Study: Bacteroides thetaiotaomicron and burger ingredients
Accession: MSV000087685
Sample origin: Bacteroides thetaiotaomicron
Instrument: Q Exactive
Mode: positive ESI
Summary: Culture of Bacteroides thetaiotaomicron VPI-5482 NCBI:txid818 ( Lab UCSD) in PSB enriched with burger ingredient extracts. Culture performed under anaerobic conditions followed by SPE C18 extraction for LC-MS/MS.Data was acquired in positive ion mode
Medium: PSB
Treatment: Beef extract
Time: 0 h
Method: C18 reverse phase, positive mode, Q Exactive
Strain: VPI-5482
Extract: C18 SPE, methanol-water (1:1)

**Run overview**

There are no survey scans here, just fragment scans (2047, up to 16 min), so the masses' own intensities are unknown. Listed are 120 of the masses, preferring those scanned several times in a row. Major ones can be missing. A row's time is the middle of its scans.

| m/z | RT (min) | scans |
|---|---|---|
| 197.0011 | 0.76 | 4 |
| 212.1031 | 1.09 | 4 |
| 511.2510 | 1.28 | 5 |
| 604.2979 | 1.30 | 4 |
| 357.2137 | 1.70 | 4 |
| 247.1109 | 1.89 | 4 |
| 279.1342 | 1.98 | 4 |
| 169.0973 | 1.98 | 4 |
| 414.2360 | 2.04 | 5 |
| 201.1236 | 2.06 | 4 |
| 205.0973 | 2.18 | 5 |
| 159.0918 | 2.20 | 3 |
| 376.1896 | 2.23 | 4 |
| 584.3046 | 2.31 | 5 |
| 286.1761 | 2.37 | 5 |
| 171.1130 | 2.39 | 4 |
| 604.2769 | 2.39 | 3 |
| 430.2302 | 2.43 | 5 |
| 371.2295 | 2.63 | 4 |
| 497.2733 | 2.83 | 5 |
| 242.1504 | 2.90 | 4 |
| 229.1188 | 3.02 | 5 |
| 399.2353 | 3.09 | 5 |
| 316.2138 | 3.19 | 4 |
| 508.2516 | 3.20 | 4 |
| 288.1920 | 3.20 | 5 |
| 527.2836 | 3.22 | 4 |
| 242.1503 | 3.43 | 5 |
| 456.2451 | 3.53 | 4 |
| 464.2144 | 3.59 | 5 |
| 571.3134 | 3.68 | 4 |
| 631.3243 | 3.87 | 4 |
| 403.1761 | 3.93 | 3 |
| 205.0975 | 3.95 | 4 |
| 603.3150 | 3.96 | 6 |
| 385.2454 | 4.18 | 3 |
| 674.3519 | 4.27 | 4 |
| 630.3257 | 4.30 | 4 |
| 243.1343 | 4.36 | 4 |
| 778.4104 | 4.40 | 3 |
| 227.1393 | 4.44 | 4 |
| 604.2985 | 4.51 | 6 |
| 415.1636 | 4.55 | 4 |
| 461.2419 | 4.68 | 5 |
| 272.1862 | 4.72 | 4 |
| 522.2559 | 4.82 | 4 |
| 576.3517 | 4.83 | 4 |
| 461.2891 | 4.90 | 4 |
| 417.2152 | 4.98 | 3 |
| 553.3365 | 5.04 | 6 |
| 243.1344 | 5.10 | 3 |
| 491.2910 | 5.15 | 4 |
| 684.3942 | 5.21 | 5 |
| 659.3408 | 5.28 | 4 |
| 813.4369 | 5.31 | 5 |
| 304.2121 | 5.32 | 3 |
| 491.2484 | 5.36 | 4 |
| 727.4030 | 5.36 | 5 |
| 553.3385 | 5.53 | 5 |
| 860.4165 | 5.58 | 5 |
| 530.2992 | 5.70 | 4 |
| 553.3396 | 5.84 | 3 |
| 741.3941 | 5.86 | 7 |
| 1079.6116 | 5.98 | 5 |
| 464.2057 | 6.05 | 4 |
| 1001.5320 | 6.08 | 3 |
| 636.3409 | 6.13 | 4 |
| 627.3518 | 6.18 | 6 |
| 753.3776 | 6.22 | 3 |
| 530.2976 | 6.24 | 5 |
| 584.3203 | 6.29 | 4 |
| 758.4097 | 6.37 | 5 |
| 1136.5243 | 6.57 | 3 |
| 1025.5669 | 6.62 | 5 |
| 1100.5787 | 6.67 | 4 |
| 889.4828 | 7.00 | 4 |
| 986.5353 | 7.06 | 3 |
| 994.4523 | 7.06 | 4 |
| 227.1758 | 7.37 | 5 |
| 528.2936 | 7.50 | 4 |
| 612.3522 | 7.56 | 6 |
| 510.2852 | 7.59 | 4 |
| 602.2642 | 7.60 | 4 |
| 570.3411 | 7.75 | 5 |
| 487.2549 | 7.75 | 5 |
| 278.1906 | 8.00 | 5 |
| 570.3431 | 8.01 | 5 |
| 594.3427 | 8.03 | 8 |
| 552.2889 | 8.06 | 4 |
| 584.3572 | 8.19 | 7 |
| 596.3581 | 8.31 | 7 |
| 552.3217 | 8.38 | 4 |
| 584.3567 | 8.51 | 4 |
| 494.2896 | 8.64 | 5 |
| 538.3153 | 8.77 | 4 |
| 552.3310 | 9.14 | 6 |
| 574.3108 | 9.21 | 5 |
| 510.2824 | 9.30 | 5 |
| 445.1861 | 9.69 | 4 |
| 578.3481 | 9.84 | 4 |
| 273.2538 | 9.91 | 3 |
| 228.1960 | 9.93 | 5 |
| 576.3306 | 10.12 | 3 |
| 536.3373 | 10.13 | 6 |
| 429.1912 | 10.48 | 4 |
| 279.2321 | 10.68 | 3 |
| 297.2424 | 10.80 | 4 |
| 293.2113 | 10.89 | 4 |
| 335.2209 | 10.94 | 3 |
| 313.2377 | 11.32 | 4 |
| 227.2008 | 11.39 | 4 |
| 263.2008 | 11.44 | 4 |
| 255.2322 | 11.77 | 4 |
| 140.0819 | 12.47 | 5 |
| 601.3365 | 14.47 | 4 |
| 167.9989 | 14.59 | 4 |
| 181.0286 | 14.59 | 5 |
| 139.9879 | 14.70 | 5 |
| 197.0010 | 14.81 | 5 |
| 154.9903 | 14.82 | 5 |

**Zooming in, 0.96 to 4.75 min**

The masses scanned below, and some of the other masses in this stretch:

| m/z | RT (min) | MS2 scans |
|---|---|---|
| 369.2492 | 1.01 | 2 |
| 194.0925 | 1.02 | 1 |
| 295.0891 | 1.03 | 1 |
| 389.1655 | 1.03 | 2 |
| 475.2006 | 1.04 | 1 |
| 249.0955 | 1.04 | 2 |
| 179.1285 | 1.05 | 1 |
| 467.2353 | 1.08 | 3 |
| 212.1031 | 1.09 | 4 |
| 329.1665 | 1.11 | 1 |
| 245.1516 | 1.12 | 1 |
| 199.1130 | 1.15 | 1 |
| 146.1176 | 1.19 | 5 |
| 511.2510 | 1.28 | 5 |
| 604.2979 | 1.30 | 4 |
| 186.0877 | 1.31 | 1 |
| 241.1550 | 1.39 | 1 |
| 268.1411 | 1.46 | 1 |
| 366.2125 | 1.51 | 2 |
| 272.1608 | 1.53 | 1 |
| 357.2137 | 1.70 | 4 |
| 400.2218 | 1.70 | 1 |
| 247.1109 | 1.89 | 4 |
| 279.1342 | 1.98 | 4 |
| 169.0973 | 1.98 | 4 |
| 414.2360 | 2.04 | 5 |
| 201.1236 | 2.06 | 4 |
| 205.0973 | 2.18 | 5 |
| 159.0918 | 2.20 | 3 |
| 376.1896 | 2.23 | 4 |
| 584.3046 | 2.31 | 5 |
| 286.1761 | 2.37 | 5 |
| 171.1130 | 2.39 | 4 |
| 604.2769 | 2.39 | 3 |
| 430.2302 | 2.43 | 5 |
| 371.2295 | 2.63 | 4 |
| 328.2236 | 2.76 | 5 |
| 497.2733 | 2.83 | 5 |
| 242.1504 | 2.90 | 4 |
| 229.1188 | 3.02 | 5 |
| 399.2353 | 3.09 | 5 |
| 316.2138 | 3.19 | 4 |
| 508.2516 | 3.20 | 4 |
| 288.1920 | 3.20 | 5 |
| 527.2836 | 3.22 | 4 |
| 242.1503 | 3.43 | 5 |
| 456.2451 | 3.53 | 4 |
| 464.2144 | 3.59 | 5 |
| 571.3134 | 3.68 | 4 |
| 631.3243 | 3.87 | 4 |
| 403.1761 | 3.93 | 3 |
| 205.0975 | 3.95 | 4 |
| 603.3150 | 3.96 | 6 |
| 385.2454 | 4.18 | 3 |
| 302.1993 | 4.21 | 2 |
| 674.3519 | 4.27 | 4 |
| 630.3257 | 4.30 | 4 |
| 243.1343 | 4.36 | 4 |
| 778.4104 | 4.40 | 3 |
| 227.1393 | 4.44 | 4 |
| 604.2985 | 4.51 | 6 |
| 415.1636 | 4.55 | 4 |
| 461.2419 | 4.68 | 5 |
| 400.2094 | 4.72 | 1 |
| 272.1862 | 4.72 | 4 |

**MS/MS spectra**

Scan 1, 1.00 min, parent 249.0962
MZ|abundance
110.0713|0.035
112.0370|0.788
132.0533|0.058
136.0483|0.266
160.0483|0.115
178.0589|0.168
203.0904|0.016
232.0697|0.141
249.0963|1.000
Putatively Carnosine (C9H14N4O3, [M+Na]+): NCCC(=O)NC(Cc1c[nH]cn1)C(=O)O No standard was run, so an isomer is possible.
Peaks:
249.0963 C9H14N4NaO3+ precursor
232.0697 C9H11N3NaO3+
203.0904 C8H12N4NaO+
178.0589 C6H9N3NaO2+
160.0483 C6H7N3NaO+
132.0533 C5H7N3Na+
112.0370 C3H7NNaO2+
110.0713 C5H8N3+ histidine immonium

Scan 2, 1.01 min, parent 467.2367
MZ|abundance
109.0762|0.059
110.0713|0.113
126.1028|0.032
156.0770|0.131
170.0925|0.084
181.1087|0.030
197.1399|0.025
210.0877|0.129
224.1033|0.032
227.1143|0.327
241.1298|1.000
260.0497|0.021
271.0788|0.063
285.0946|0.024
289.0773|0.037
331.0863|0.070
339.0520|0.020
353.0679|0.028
Small ions: 170.0925 C7H12N3O2+, 156.0770 C6H10N3O2+, 110.0713 C5H8N3+, 109.0762 C6H9N2+.

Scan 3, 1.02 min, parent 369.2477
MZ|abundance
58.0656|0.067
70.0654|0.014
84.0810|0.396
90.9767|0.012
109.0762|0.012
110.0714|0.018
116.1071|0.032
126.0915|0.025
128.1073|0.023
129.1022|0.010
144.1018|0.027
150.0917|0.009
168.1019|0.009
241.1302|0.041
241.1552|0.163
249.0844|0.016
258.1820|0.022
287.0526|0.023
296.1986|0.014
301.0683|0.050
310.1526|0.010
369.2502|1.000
Small ions: 128.1073 C7H14NO+, 126.0915 C7H12NO+, 116.1071 C6H14NO+, 84.0810 C5H10N+, 58.0656 C3H8N+. Often a marker: 84.0810 (lysine or pipecolate immonium); isomers are possible.

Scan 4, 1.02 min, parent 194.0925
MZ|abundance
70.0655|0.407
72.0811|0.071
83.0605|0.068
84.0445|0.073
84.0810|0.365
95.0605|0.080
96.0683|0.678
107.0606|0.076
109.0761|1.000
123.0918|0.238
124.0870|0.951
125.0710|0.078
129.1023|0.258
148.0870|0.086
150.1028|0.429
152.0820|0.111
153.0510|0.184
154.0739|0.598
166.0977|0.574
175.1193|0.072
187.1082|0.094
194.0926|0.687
Ion C9H12N3O2+, likely [M+H]+ of C9H11N3O2; structure open.
Ranked candidates:
C#CNC(Cc1cncn1C)C(=O)O as [M+H]+ (in silico): 16%
N-Acetyl-3-methylhistidine, CC(=O)NC(Cc1cncn1C)C(=O)O as [M+H-H2O]+: 4%
not listed: 80%
Peaks:
194.0926 C9H12N3O2+ precursor
166.0977 C8H12N3O+
154.0739 C7H10N2O2+•
152.0820 C7H10N3O+
150.1028 C8H12N3+
148.0870 C8H10N3+
125.0710 C6H9N2O+
124.0870 C6H10N3+
123.0918 C7H11N2+
109.0761 C6H9N2+
107.0606 C6H7N2+
95.0605 C5H7N2+
84.0810 C5H10N+
84.0445 C4H6NO+
83.0605 C4H7N2+
70.0655 C4H8N+

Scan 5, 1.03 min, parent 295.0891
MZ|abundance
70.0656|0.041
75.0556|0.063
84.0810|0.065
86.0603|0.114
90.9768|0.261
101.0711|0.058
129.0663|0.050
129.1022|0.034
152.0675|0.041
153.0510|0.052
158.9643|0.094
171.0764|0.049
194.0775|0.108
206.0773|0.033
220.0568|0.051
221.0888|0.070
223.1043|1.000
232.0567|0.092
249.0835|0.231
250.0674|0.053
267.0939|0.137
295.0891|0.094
Neutral losses: CO to 267.0939, CH2O2 to 249.0835. Ranked ion formulas (unconfirmed): C8H15N4O8+ 0.61. The first would be C8H14N4O8 as [M+H]+. If C8H15N4O8+: fragment formulas: 267.0939 C7H15N4O7+, 250.0674 C7H12N3O7+, 249.0835 C7H13N4O6+, 232.0567 C7H10N3O6+, 223.1043 C6H15N4O5+, 221.0888 C6H13N4O5+, 220.0568 C6H10N3O6+, 194.0775 C5H12N3O5+, 171.0764 C7H11N2O3+, 153.0510 C3H9N2O5+, 152.0675 C3H10N3O4+, 129.0663 C5H9N2O2+, 101.0711 C4H9N2O+, 86.0603 C4H8NO+, 84.0810 C5H10N+, 75.0556 C2H7N2O+, 70.0656 C4H8N+.

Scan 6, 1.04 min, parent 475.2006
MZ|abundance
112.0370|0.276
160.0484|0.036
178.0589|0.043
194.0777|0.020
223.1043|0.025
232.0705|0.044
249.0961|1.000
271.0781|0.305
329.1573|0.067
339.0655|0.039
Appears at about the same time as scan 1, and together they fit one molecule, C9H14N4O3, as [M+Na]+ there and [2M+Na]+ here. Tentatively Carnosine, NCCC(=O)NC(Cc1cnc[nH]1)C(=O)O (C9H14N4O3, [2M+Na]+). Likely class: Peptidomimetics. Another ion of the same compound would help confirm this.
Peaks:
271.0781 C8H11N6O5+
249.0961 C9H14N4NaO3+
178.0589 C6H9N3NaO2+

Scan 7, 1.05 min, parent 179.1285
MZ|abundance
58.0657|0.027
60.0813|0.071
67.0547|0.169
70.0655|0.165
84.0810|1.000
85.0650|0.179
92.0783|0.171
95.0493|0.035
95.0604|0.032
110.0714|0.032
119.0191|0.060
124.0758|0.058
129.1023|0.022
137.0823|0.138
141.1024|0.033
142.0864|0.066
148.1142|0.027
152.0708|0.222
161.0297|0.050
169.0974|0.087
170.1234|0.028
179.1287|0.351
Ion formula probably C9H15N4+. The call may need more than this one scan.
Peaks:
179.1287 C9H15N4+ precursor
137.0823 C6H9N4+
84.0810 C5H10N+
70.0655 C4H8N+
67.0547 C5H7+
60.0813 C3H10N+

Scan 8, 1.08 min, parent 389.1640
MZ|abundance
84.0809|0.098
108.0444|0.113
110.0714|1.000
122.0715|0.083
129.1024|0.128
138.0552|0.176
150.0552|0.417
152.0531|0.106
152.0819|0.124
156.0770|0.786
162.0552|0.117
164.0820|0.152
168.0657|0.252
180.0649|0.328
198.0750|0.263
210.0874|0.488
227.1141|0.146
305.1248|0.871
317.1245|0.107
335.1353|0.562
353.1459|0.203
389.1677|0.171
Small ions: 168.0657 C8H10NO3+, 156.0770 C6H10N3O2+, 152.0819 C7H10N3O+, 138.0552 C7H8NO2+, 129.1024 C6H13N2O+, 122.0715 C6H8N3+, 110.0714 C5H8N3+, 108.0444 C6H6NO+, 84.0809 C5H10N+. Often a marker: 110.0714 (histidine immonium); isomers are possible.

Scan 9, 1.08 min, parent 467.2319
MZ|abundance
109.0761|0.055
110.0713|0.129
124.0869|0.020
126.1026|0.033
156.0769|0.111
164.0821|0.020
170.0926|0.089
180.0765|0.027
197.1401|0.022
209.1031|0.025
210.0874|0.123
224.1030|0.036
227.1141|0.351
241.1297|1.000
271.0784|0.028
Small ions: 170.0926 C7H12N3O2+, 156.0769 C6H10N3O2+, 110.0713 C5H8N3+, 109.0761 C6H9N2+. Ranked ion formulas (unconfirmed): C22H35N4O5S+ 0.10.

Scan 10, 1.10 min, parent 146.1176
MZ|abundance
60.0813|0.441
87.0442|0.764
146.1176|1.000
The ion is C7H16NO2+.
Ranked candidates for C7H16NO2 [M]+:
Deoxycarnitine, C[N+](C)(C)CCCC(=O)O: 41%
Acetylcholine, CC(=O)OCC[N+](C)(C)C: 32%
not listed: 27%
Peaks:
146.1176 C7H16NO2+ precursor
87.0442 C4H7O2+
60.0813 C3H10N+

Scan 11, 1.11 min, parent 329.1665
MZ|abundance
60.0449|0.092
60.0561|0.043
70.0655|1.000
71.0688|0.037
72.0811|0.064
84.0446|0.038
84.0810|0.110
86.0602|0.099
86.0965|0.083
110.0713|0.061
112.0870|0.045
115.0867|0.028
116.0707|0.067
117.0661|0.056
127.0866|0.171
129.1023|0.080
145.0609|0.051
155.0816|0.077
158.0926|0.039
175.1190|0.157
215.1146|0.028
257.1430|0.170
Small ions: 145.0609 C5H9N2O3+, 129.1023 C6H13N2O+, 127.0866 C6H11N2O+, 117.0661 C4H9N2O2+, 116.0707 C5H10NO2+, 110.0713 C5H8N3+, 86.0965 C5H12N+, 86.0602 C4H8NO+, 84.0810 C5H10N+, 72.0811 C4H10N+, 70.0655 C4H8N+, 60.0449 C2H6NO+. Often a marker: 70.0655 (proline immonium); isomers are possible. Ranked ion formulas (unconfirmed): C19H22FN2O2+ 0.19.

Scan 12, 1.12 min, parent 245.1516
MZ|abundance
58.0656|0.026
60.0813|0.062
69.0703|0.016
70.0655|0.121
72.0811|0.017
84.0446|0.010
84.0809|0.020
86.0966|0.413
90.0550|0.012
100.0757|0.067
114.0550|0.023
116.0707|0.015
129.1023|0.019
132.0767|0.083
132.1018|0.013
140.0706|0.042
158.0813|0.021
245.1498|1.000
Small ions: 158.0813 C7H12NO3+, 140.0706 C7H10NO2+, 114.0550 C5H8NO2+, 100.0757 C5H10NO+, 86.0966 C5H12N+, 70.0655 C4H8N+, 60.0813 C3H10N+, 58.0656 C3H8N+. Often a marker: 86.0966 (leucine or isoleucine immonium), 70.0655 (proline immonium); isomers are possible.

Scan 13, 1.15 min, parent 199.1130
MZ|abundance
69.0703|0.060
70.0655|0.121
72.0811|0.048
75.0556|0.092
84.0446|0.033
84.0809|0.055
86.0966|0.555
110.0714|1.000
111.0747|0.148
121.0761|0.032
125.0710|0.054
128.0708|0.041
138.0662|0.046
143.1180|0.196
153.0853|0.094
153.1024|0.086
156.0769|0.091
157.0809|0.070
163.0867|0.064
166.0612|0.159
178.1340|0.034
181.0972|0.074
Unknown.

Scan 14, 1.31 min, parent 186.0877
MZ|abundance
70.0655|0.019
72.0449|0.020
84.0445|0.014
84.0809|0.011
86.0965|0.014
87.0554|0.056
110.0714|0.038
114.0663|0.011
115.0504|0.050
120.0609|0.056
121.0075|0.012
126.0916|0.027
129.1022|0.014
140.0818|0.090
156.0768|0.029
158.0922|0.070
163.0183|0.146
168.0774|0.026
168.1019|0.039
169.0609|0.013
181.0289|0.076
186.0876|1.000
The ion is C7H12N3O3+.
Peaks:
186.0876 C7H12N3O3+ precursor
169.0609 C7H9N2O3+
168.0774 C7H10N3O2+
158.0922 C6H12N3O2+
156.0768 C6H10N3O2+
140.0818 C6H10N3O+
115.0504 C4H7N2O2+
114.0663 C4H8N3O+
110.0714 C5H8N3+
87.0554 C3H7N2O+
86.0965 C5H12N+
84.0809 C5H10N+
84.0445 C4H6NO+
72.0449 C3H6NO+
70.0655 C4H8N+

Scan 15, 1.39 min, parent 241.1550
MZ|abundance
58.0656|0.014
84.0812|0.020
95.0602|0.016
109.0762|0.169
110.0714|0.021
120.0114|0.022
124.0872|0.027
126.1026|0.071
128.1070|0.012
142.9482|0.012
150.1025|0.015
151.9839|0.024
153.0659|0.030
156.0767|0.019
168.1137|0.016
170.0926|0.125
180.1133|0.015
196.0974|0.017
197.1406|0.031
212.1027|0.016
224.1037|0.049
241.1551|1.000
Ion formula probably C12H21N2O3+. The call may need more than this one scan.

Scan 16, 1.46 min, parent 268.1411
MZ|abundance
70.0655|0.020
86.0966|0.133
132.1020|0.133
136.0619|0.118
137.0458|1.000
Ion C11H18N5O3+, likely [M+H]+ of C11H17N5O3; structure open.
Peaks:
137.0458 C5H5N4O+
136.0619 C5H6N5+
132.1020 C6H14NO2+
86.0966 C5H12N+

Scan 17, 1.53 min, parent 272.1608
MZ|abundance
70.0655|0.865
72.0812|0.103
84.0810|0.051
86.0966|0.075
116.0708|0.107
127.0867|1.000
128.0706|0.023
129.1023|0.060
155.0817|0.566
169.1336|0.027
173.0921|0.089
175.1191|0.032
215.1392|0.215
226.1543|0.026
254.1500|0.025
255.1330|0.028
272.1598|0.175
Tentatively Gly-Pro-Val, CC(C)C(NC(=O)C1CCCN1C(=O)CN)C(=O)O or a related isomer (C12H21N3O4, [M+H]+).
Peaks:
272.1598 C12H22N3O4+ precursor
215.1392 C10H19N2O3+
173.0921 C7H13N2O3+
155.0817 C7H11N2O2+
129.1023 C6H13N2O+
127.0867 C6H11N2O+
116.0708 C5H10NO2+
86.0966 C5H12N+
84.0810 C5H10N+
72.0812 C4H10N+
70.0655 C4H8N+

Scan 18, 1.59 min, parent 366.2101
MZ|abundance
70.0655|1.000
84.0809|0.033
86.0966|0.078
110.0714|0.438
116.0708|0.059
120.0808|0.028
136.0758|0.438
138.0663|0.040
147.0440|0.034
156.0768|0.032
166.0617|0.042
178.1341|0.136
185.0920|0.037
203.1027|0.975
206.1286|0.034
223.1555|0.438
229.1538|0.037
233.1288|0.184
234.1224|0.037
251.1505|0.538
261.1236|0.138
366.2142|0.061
Small ions: 136.0758 C8H10NO+, 116.0708 C5H10NO2+, 110.0714 C5H8N3+, 86.0966 C5H12N+, 70.0655 C4H8N+. Often a marker: 136.0758 (tyrosine immonium), 110.0714 (histidine immonium), 70.0655 (proline immonium); isomers are possible.

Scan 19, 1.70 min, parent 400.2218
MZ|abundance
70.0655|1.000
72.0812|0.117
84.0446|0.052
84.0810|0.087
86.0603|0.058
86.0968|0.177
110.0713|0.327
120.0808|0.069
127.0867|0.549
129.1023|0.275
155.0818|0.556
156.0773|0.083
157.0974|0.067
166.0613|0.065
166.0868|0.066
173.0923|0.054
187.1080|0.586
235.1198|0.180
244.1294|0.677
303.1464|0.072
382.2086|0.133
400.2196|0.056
Ion C17H30N5O6+, likely [M+H]+ of C17H29N5O6; structure open.
Ranked candidates for C17H29N5O6 [M+H]+:
CC(NC(=O)C1CCCN1C(=O)CNC(=O)C(NC(=O)CN)C(C)C)C(=O)O (in silico): 15%
not listed: 85%
Peaks:
400.2196 C17H30N5O6+ precursor
382.2086 C17H28N5O5+
303.1464 C15H19N4O3+
244.1294 C10H18N3O4+
235.1198 C11H15N4O2+
187.1080 C8H15N2O3+
173.0923 C7H13N2O3+
166.0868 C9H12NO2+
166.0613 C7H8N3O2+
157.0974 C7H13N2O2+
156.0773 C6H10N3O2+
155.0818 C7H11N2O2+
129.1023 C6H13N2O+
127.0867 C6H11N2O+
120.0808 C8H10N+
110.0713 C5H8N3+
86.0968 C5H12N+
86.0603 C4H8NO+
84.0810 C5H10N+
84.0446 C4H6NO+
72.0812 C4H10N+
70.0655 C4H8N+

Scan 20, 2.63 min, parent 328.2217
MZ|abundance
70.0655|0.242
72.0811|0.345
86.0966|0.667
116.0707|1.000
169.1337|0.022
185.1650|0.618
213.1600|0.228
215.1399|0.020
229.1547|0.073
Ion C16H30N3O4+, likely [M+H]+ of C16H29N3O4; structure open. Likely class: Carboxylic acids and derivatives.
Ranked candidates for C16H29N3O4 [M+H]+:
Ile-Val-Pro, CCC(C)C(N)C(=O)NC(C(=O)N1CCCC1C(=O)O)C(C)C: 10%
Val-Ile-Pro, CCC(C)C(NC(=O)C(N)C(C)C)C(=O)N1CCCC1C(=O)O: 8%
Leu-Val-Pro, CC(C)CC(N)C(=O)NC(C(=O)N1CCCC1C(=O)O)C(C)C: 6%
Val-Leu-Pro, CC(C)CC(NC(=O)C(N)C(C)C)C(=O)N1CCCC1C(=O)O: 4%
not listed: 72%
Peaks:
229.1547 C11H21N2O3+
213.1600 C11H21N2O2+
185.1650 C10H21N2O+
116.0707 C5H10NO2+
86.0966 C5H12N+
72.0811 C4H10N+
70.0655 C4H8N+

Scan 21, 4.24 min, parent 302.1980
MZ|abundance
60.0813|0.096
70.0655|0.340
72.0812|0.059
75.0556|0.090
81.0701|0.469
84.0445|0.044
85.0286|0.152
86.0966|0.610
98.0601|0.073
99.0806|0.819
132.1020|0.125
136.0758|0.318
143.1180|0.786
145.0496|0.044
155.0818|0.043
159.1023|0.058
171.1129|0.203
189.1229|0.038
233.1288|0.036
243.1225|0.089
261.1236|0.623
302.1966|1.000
Small ions: 159.1023 C8H15O3+, 143.1180 C7H15N2O+, 132.1020 C6H14NO2+, 99.0806 C6H11O+, 98.0601 C5H8NO+, 86.0966 C5H12N+, 85.0286 C4H5O2+, 84.0445 C4H6NO+, 81.0701 C6H9+, 75.0556 C2H7N2O+, 72.0812 C4H10N+, 70.0655 C4H8N+, 60.0813 C3H10N+. Often a marker: 86.0966 (leucine or isoleucine immonium), 85.0286 (the acylcarnitine marker), 70.0655 (proline immonium); isomers are possible.

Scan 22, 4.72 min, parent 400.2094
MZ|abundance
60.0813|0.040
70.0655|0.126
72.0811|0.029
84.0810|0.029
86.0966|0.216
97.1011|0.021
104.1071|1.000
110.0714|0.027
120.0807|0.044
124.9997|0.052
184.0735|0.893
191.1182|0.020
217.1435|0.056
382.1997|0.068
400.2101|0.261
Tentatively the lipid LPC 8:0;O (C16H34NO8P, [M+H]+).
Peaks:
400.2101 C16H35NO8P+ precursor
382.1997 C16H33NO7P+
217.1435 C11H21O4+
184.0735 C5H15NO4P+
124.9997 C2H6O4P+
120.0807 C8H10N+
104.1071 C5H14NO+
86.0966 C5H12N+
70.0655 C4H8N+
60.0813 C3H10N+

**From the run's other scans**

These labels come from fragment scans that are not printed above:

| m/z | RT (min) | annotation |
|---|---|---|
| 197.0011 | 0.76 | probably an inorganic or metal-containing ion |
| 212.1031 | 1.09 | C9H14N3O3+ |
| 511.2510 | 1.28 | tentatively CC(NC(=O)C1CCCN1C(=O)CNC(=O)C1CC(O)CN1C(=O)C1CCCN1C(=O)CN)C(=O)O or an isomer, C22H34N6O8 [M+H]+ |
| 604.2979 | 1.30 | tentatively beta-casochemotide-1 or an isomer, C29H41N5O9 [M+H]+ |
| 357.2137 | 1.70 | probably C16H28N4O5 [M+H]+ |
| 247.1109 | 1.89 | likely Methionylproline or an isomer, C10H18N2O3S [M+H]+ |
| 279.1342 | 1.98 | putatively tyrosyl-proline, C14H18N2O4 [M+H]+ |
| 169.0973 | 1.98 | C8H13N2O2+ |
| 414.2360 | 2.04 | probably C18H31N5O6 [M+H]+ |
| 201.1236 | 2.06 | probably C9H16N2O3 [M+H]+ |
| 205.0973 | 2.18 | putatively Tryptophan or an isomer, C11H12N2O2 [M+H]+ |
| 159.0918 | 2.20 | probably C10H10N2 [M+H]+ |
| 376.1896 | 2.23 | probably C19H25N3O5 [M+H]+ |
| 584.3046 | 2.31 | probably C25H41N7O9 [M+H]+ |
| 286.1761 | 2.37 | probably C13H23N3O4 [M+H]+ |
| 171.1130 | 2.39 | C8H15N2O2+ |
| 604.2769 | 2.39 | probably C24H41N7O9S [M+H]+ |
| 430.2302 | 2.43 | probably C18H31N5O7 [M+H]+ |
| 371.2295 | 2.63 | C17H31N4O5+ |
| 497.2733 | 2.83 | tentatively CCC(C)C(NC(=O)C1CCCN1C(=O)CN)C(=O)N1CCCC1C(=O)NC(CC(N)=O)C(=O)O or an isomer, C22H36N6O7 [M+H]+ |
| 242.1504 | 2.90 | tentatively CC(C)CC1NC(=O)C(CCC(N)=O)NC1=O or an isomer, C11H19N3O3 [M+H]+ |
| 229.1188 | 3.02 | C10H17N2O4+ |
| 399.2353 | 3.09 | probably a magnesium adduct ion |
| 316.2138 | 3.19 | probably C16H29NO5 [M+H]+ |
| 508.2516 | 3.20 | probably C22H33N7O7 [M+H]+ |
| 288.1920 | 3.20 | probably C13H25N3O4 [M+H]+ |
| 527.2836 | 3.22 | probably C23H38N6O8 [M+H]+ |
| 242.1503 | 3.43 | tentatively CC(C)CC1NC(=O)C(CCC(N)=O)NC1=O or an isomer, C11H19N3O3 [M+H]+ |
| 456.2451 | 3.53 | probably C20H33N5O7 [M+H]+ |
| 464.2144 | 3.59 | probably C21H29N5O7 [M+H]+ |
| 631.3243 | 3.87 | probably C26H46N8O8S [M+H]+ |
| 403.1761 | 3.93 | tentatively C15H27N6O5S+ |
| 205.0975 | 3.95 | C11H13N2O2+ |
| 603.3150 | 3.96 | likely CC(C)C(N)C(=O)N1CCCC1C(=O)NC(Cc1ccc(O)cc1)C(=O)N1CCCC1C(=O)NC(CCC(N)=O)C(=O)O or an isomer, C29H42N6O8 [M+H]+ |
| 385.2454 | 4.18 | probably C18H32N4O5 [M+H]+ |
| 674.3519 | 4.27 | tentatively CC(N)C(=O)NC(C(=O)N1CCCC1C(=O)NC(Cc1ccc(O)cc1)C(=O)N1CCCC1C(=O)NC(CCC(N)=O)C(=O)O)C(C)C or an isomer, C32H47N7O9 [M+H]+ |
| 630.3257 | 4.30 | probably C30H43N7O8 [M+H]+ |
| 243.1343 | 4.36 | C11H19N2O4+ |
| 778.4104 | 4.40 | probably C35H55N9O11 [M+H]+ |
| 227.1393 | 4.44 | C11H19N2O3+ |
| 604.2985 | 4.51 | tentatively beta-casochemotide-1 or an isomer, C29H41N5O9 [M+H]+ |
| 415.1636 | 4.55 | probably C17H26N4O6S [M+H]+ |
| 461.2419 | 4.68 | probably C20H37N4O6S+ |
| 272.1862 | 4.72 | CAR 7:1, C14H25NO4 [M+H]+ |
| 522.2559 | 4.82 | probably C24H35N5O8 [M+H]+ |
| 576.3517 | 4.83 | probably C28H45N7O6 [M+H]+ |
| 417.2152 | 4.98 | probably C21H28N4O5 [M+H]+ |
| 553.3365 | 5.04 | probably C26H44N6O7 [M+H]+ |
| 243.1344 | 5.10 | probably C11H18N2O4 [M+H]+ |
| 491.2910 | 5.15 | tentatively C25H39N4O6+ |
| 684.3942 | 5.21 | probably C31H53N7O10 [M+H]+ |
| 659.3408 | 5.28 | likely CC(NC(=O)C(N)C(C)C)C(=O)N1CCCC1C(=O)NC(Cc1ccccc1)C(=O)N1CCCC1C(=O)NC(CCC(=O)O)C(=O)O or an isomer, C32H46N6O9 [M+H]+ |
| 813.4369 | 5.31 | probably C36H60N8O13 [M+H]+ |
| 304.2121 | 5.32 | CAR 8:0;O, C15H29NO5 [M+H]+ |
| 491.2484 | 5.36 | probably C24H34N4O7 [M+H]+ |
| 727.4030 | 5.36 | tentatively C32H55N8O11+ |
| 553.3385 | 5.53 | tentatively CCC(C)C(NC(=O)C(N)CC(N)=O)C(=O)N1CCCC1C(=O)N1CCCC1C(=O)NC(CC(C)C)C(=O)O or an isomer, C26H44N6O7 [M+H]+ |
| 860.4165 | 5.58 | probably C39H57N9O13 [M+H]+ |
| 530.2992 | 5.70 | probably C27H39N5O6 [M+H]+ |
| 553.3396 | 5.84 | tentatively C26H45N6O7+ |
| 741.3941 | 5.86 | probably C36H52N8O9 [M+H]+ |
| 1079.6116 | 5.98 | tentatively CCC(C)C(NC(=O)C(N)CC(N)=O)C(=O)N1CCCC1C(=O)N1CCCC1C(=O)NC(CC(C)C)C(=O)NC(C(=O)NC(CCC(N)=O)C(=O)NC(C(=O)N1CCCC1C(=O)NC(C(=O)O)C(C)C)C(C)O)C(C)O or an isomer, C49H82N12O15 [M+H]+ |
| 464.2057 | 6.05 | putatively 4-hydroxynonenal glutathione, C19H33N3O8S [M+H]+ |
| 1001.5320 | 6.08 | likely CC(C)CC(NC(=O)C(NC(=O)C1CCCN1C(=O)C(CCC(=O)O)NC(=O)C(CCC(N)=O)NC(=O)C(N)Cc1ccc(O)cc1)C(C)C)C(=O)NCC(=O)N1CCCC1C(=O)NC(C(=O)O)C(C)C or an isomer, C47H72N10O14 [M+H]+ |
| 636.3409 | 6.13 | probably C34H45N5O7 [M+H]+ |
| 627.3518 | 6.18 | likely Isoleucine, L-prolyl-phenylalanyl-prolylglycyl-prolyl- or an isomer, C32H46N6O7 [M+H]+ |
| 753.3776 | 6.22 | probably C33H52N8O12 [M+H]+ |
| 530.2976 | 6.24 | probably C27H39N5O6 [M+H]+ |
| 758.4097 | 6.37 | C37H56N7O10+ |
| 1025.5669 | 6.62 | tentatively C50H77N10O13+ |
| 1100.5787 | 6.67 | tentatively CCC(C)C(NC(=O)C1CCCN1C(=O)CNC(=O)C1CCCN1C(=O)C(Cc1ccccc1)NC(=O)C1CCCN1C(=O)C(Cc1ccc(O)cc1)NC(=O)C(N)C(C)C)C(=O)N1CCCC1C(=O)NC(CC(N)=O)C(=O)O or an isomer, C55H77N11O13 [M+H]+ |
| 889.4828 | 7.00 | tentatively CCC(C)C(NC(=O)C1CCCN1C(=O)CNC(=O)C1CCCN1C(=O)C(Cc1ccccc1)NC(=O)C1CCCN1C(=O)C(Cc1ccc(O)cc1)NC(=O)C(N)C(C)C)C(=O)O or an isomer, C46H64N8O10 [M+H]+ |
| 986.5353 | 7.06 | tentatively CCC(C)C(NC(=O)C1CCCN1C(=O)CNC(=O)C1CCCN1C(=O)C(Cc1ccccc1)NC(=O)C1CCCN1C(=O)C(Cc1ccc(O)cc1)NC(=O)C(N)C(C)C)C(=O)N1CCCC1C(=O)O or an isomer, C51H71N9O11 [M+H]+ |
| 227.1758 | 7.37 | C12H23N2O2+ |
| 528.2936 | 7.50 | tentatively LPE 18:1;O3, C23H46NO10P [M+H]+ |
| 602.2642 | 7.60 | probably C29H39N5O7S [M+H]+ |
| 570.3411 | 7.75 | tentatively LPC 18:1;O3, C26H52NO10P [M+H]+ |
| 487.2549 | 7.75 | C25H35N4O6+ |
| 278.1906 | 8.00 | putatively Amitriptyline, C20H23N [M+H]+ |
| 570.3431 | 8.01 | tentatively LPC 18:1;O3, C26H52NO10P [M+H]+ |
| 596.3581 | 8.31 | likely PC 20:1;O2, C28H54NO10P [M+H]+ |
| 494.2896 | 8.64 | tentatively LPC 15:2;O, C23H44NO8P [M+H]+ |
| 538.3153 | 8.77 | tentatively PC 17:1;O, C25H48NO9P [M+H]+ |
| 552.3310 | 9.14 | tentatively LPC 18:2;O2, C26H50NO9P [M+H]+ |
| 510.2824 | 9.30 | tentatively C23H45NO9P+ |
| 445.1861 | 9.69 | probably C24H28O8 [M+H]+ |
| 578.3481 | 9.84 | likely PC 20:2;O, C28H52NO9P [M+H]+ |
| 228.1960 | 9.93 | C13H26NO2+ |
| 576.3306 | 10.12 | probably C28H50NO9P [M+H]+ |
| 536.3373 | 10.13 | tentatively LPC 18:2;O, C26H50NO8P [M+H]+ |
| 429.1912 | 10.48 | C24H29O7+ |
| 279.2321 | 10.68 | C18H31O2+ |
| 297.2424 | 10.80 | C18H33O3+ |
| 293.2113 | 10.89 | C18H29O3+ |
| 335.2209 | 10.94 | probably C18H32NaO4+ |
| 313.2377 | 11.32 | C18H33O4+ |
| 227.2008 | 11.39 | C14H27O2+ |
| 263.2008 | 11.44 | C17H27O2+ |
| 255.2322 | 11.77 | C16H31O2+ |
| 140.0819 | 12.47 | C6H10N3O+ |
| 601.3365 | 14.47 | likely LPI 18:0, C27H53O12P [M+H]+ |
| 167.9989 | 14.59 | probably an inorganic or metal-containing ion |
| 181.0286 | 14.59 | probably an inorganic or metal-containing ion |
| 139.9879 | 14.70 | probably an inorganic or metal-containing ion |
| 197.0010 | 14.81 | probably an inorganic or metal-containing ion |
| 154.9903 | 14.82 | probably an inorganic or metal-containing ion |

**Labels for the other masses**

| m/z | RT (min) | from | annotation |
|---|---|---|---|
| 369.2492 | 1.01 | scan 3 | unknown |
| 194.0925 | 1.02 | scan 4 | probably C9H11N3O2 [M+H]+ |
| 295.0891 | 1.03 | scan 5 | unknown |
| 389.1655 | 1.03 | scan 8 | unknown |
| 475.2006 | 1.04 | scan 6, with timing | probably [2M+Na]+ of the molecule that gives 249.0955 (putatively Carnosine) |
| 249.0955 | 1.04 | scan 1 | putatively Carnosine, C9H14N4O3 [M+Na]+ |
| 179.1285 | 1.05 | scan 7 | tentatively C9H15N4+ |
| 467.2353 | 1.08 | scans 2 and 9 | unknown |
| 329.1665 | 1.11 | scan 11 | unknown |
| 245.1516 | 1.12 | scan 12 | unknown |
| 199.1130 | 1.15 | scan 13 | unknown |
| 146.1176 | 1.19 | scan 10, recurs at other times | C7H16NO2+ (perhaps background, or a peak's tail) |
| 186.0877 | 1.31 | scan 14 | C7H12N3O3+ |
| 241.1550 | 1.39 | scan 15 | tentatively C12H21N2O3+ |
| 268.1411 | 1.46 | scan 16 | probably C11H17N5O3 [M+H]+ |
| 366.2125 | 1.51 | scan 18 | unknown |
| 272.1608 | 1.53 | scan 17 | tentatively Gly-Pro-Val or an isomer, C12H21N3O4 [M+H]+ |
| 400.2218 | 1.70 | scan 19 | probably C17H29N5O6 [M+H]+ |
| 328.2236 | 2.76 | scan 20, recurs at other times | probably C16H29N3O4 [M+H]+ (perhaps background, or a peak's tail) |
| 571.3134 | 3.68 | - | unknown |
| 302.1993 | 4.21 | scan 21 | unknown |
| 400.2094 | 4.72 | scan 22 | tentatively LPC 8:0;O, C16H34NO8P [M+H]+ |
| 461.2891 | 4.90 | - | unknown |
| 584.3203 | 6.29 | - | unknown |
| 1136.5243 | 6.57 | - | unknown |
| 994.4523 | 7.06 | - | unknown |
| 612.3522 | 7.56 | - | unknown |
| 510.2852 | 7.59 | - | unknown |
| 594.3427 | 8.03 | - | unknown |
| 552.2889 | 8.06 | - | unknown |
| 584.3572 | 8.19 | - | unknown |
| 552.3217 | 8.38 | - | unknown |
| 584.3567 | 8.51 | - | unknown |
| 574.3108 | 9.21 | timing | probably [M+Na]+ of the molecule that gives 552.3310 (tentatively LPC 18:2;O2) |
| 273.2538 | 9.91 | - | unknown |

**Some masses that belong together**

- At 1.04 min, 2 masses probably come from one molecule, putatively Carnosine (C9H14N4O3): 249.0955 [M+Na]+ and 475.2006 [2M+Na]+.
- At 9.14 min, 2 masses probably come from one molecule, tentatively LPC 18:2;O2 (C26H50NO9P): 552.3310 [M+H]+ and 574.3108 [M+Na]+.